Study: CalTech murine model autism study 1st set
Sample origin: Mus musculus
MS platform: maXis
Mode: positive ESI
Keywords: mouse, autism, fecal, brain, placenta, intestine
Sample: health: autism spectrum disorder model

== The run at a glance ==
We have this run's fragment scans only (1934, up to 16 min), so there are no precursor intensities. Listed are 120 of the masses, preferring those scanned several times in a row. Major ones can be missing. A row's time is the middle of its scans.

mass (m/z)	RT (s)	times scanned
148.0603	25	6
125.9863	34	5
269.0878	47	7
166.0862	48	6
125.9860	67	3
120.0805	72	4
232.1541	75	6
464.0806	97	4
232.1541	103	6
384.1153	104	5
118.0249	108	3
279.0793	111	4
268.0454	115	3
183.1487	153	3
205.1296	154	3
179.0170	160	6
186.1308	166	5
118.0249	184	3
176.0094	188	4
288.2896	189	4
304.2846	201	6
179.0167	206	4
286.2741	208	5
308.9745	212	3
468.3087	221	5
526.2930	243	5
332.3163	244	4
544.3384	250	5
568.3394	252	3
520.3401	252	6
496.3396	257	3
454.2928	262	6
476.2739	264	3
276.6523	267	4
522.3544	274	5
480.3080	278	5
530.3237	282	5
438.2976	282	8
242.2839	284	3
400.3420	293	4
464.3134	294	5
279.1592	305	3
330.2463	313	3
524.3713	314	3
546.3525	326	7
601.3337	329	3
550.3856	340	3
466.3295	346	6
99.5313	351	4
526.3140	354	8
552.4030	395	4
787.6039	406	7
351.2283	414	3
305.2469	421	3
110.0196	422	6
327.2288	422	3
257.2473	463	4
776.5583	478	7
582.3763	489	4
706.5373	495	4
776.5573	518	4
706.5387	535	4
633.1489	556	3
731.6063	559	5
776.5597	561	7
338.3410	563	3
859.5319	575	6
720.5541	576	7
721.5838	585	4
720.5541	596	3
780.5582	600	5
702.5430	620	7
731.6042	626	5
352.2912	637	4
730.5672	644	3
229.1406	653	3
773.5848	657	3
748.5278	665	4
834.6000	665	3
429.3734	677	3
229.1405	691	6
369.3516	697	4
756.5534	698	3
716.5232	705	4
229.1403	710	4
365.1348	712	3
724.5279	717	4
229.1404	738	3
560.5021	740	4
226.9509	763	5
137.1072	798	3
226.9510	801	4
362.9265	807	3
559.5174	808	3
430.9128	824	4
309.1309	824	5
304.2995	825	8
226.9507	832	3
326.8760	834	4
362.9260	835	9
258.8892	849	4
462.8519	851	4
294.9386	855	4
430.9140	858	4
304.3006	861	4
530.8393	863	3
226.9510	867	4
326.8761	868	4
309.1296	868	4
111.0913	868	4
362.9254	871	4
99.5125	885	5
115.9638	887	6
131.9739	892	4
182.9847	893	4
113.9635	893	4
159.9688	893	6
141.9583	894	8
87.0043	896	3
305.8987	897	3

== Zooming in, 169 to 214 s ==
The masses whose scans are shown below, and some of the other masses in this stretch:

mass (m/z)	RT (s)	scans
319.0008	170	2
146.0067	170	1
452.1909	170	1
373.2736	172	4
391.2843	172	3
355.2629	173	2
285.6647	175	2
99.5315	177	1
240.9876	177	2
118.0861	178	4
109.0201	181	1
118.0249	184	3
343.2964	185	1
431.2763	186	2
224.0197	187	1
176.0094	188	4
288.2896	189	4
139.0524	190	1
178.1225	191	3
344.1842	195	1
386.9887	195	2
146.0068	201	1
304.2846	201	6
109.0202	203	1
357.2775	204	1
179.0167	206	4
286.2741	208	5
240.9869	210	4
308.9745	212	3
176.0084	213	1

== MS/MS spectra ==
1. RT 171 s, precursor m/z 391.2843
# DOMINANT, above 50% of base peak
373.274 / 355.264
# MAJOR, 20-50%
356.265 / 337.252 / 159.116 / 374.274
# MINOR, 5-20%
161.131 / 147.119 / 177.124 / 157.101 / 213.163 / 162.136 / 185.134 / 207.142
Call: The ion is C24H39O4+. A better scan would help confirm this.

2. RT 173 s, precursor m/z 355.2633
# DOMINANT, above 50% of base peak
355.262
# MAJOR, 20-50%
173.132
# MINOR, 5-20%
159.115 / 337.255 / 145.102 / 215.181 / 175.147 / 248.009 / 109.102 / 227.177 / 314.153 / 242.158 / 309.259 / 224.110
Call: Best ion formula, uncertain: C24H35O2+.

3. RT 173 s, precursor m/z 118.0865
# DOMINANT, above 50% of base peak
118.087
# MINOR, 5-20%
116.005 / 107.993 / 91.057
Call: The ion is C5H12NO2+. A better scan would help confirm this.

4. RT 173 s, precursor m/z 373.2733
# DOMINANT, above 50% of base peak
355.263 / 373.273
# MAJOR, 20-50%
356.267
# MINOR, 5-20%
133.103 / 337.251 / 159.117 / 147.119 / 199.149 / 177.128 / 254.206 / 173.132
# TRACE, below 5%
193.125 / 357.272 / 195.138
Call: The ion is C24H37O3+. Estimated probability 1.00. Likely class: Steroids and steroid derivatives.
Peak formulas, by exact mass: 373.273: C24H37O3+ precursor; 355.263: C24H35O2+ (H2O lost); 337.251: C24H33O+ (2 H2O lost); 195.138: C12H19O2+; 173.132: C13H17+; 159.117: C12H15+

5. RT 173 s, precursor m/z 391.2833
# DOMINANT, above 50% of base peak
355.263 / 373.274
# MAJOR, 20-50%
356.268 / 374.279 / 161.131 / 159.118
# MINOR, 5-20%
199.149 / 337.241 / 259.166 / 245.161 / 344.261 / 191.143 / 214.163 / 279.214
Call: The ion is C24H39O4+. Estimated probability 1.00. Likely class: Steroids and steroid derivatives.
Peak formulas, by exact mass: 373.274: C24H37O3+ (H2O lost); 355.263: C24H35O2+ (2 H2O lost); 191.143: C13H19O+; 161.131: C12H17+
Possible structures for C24H38O4 [M+H]+ (probability): 3a,7k-chenodeoxy-cholic-acid, CC(CCC(=O)O)C1CCC2C3C(=O)CC4CC(O)CCC4(C)C3CCC12C, p=10%; 3beta-Hydroxy-11-oxo-5beta-cholan-24-oic Acid, CC(CCC(=O)O)C1CCC2C3CCC4CC(O)CCC4(C)C3C(=O)CC12C, p=7%; 12alpha-hydroxy-3-oxo-5beta-cholan-24-oate, CC(CCC(=O)O)C1CCC2C3CCC4CC(=O)CCC4(C)C3CC(O)C12C, p=4%; 12-Ketolithocholic acid, CC(CCC(=O)O)C1CCC2C3CCC4CC(O)CCC4(C)C3CC(=O)C12C, p=3%; not listed, p=76%

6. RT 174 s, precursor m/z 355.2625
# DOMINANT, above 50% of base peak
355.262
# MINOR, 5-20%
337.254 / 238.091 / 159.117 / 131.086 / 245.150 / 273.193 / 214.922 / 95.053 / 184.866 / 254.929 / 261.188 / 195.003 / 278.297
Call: Best ion formula, uncertain: C24H35O2+.

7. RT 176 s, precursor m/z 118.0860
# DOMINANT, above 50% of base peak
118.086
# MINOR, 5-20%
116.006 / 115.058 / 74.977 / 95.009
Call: The ion is C5H12NO2+.

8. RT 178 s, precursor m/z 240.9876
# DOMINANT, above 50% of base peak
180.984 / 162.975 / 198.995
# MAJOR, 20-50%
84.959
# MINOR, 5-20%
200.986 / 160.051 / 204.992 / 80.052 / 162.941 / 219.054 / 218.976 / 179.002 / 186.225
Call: Likely inorganic or metal-containing ion. Estimated probability 0.80.

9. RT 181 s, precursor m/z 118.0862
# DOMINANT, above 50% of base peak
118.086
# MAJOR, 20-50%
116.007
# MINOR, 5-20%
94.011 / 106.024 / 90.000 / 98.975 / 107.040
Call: The ion is C5H12NO2+.

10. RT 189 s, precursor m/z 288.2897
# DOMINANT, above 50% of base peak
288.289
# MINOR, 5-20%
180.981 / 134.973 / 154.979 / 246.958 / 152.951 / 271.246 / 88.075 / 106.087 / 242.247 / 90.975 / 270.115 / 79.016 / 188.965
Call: Best ion formula, uncertain: C17H38NO2+.

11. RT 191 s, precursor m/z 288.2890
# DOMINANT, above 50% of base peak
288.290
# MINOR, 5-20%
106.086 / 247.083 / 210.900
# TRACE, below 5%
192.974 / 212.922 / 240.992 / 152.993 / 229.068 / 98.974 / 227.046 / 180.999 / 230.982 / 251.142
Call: The ion is C17H38NO2+.

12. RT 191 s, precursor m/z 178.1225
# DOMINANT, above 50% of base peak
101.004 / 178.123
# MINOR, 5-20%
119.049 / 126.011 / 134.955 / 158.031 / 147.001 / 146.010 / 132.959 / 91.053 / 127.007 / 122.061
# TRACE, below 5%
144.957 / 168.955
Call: Best ion formula, uncertain: C11H16NO+. A better scan would help confirm this. Some main peaks are unassigned, so the spectrum may be mixed.

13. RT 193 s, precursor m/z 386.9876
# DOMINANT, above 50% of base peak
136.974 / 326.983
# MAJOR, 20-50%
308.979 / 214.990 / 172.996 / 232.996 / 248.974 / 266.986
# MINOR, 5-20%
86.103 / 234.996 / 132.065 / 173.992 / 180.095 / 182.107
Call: By mass alone: 132.065 C5H10NO3+.

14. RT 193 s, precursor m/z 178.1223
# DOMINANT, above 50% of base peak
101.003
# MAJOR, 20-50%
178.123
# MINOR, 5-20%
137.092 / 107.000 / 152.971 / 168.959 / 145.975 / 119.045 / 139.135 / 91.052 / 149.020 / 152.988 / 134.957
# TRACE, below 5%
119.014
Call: Best ion formula, uncertain: C11H16NO+. A better scan would help confirm this. Some main peaks are unassigned, so the spectrum may be mixed.

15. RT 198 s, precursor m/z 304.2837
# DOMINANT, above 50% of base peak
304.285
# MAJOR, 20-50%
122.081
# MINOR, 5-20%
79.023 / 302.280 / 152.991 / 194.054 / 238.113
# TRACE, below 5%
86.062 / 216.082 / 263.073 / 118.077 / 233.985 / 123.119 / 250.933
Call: Best ion formula, uncertain: C17H38NO3+. A better scan would help confirm this.

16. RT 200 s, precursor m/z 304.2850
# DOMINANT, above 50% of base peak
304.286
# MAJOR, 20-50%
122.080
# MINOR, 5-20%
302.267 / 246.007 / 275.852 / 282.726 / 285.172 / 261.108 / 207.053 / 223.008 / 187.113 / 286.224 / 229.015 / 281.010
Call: Best ion formula, uncertain: C17H38NO3+. A better scan would help confirm this.

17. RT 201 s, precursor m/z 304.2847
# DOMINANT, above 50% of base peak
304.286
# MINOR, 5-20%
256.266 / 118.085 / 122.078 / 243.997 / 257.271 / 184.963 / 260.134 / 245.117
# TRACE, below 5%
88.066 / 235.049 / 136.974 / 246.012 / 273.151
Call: Best ion formula, uncertain: C17H38NO3+. A better scan would help confirm this.

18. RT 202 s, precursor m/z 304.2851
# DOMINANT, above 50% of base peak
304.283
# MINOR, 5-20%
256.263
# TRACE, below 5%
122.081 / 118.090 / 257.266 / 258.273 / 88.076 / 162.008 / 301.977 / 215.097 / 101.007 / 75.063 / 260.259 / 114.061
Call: Best ion formula, uncertain: C17H38NO3+. A better scan would help confirm this. Estimated probability 0.80.
Peak formulas, by exact mass: 304.283: C17H38NO3+ precursor; 256.263: C16H34NO+ (CH4O2 lost); 122.081: C4H12NO3+; 88.076: C4H10NO+

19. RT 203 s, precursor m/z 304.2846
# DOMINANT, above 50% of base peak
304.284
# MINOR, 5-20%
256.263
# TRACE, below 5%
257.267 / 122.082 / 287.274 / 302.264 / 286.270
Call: Best ion formula, uncertain: C17H38NO3+. A better scan would help confirm this. Estimated probability 0.82.
Peak formulas, by exact mass: 304.284: C17H38NO3+ precursor; 256.263: C16H34NO+ (CH4O2 lost)

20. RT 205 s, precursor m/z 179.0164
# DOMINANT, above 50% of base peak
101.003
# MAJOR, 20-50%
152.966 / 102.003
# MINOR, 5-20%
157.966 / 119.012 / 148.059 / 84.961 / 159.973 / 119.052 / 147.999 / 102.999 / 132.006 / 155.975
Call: Best ion formula, uncertain: C4H12NaO2S2+. A better scan would help confirm this.

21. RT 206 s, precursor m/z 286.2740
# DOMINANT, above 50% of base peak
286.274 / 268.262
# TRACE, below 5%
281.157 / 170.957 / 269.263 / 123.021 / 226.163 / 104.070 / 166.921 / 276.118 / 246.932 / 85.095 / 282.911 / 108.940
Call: Likely formula C17H35NO2 ([M+H]+, ion C17H36NO2+). A better scan would help confirm this. Estimated probability 0.77.
Peak formulas, by exact mass: 286.274: C17H36NO2+ precursor; 268.262: C17H34NO+ (H2O lost)

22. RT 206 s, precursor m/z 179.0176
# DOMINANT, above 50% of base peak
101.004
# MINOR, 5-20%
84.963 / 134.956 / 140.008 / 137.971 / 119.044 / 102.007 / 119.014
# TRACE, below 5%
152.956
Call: Best ion formula, uncertain: C4H12NaO2S2+. This spectrum alone may not be enough to confirm it. Estimated probability 0.60.
Peak formulas, by exact mass: 101.004: C2H6NaOS+ (C2H6OS lost)

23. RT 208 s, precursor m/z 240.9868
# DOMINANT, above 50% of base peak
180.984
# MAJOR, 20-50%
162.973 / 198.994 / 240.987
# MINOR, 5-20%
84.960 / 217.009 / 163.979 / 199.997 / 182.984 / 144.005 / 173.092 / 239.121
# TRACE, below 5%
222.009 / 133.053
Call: Likely inorganic or metal-containing ion. Estimated probability 0.80.

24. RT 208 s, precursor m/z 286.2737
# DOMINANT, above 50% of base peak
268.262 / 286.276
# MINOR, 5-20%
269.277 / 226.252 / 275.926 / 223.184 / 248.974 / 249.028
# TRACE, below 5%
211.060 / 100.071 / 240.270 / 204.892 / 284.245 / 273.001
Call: Tentative formulas, best first: C17H36NO2+ 0.91. If right, neutral C17H35NO2, [M+H]+. If C17H36NO2+: assigned product ions: 268.262 C17H34NO+, 226.252 C15H32N+.

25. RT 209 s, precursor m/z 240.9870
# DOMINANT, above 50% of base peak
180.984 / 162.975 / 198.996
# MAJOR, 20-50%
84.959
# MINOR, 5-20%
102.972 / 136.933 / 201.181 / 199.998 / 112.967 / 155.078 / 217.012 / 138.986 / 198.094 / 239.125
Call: Likely inorganic or metal-containing ion. Estimated probability 0.80.

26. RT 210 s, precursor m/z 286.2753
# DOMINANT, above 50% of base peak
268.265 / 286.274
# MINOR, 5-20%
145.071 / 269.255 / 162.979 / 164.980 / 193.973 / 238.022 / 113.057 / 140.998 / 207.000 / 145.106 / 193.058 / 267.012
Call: The ion is C17H36NO2+. A better scan would help confirm this.

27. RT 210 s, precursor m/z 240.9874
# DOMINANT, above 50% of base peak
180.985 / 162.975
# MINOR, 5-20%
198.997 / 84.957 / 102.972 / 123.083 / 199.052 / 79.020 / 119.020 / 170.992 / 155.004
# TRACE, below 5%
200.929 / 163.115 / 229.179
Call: Likely inorganic or metal-containing ion. Estimated probability 0.80.

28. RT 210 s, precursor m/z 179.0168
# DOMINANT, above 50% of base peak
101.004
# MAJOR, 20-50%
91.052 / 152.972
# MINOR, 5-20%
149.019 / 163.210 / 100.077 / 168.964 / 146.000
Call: Best ion formula, uncertain: C4H12NaO2S2+. A better scan would help confirm this.

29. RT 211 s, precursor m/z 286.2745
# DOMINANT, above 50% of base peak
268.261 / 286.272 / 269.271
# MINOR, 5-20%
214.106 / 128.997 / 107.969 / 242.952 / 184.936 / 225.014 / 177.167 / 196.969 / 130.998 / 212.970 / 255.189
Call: Best ion formula, uncertain: C17H36NO2+.

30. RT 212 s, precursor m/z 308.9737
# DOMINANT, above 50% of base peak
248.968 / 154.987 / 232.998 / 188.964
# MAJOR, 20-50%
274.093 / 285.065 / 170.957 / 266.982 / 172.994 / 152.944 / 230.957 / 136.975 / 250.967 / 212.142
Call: Unknown.

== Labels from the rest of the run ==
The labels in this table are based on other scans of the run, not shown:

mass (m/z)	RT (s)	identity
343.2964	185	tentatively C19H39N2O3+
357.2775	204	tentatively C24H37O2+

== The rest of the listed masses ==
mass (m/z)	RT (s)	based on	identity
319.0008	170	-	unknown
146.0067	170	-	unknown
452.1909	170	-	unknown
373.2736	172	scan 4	C24H37O3+
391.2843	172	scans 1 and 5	probably C24H39O4+
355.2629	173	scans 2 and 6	tentatively C24H35O2+
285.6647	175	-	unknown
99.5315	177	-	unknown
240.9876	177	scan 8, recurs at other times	probably an inorganic or metal-containing ion (perhaps background, or a peak's tail)
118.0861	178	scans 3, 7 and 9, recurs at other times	probably C5H12NO2+ (perhaps background, or a peak's tail)
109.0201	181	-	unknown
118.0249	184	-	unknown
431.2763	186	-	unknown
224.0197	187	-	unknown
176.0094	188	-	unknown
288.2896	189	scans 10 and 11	tentatively C17H38NO2+
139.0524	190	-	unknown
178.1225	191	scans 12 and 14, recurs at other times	tentatively C11H16NO+ (the spectrum may be mixed) (perhaps background, or a peak's tail)
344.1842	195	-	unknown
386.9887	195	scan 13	unknown
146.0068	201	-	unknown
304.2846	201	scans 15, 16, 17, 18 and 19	tentatively C17H38NO3+
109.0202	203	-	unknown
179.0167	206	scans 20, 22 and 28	tentatively C4H12NaO2S2+
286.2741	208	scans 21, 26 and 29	probably C17H35NO2 [M+H]+
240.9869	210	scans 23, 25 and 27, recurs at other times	probably an inorganic or metal-containing ion (perhaps background, or a peak's tail)
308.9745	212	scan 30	unknown
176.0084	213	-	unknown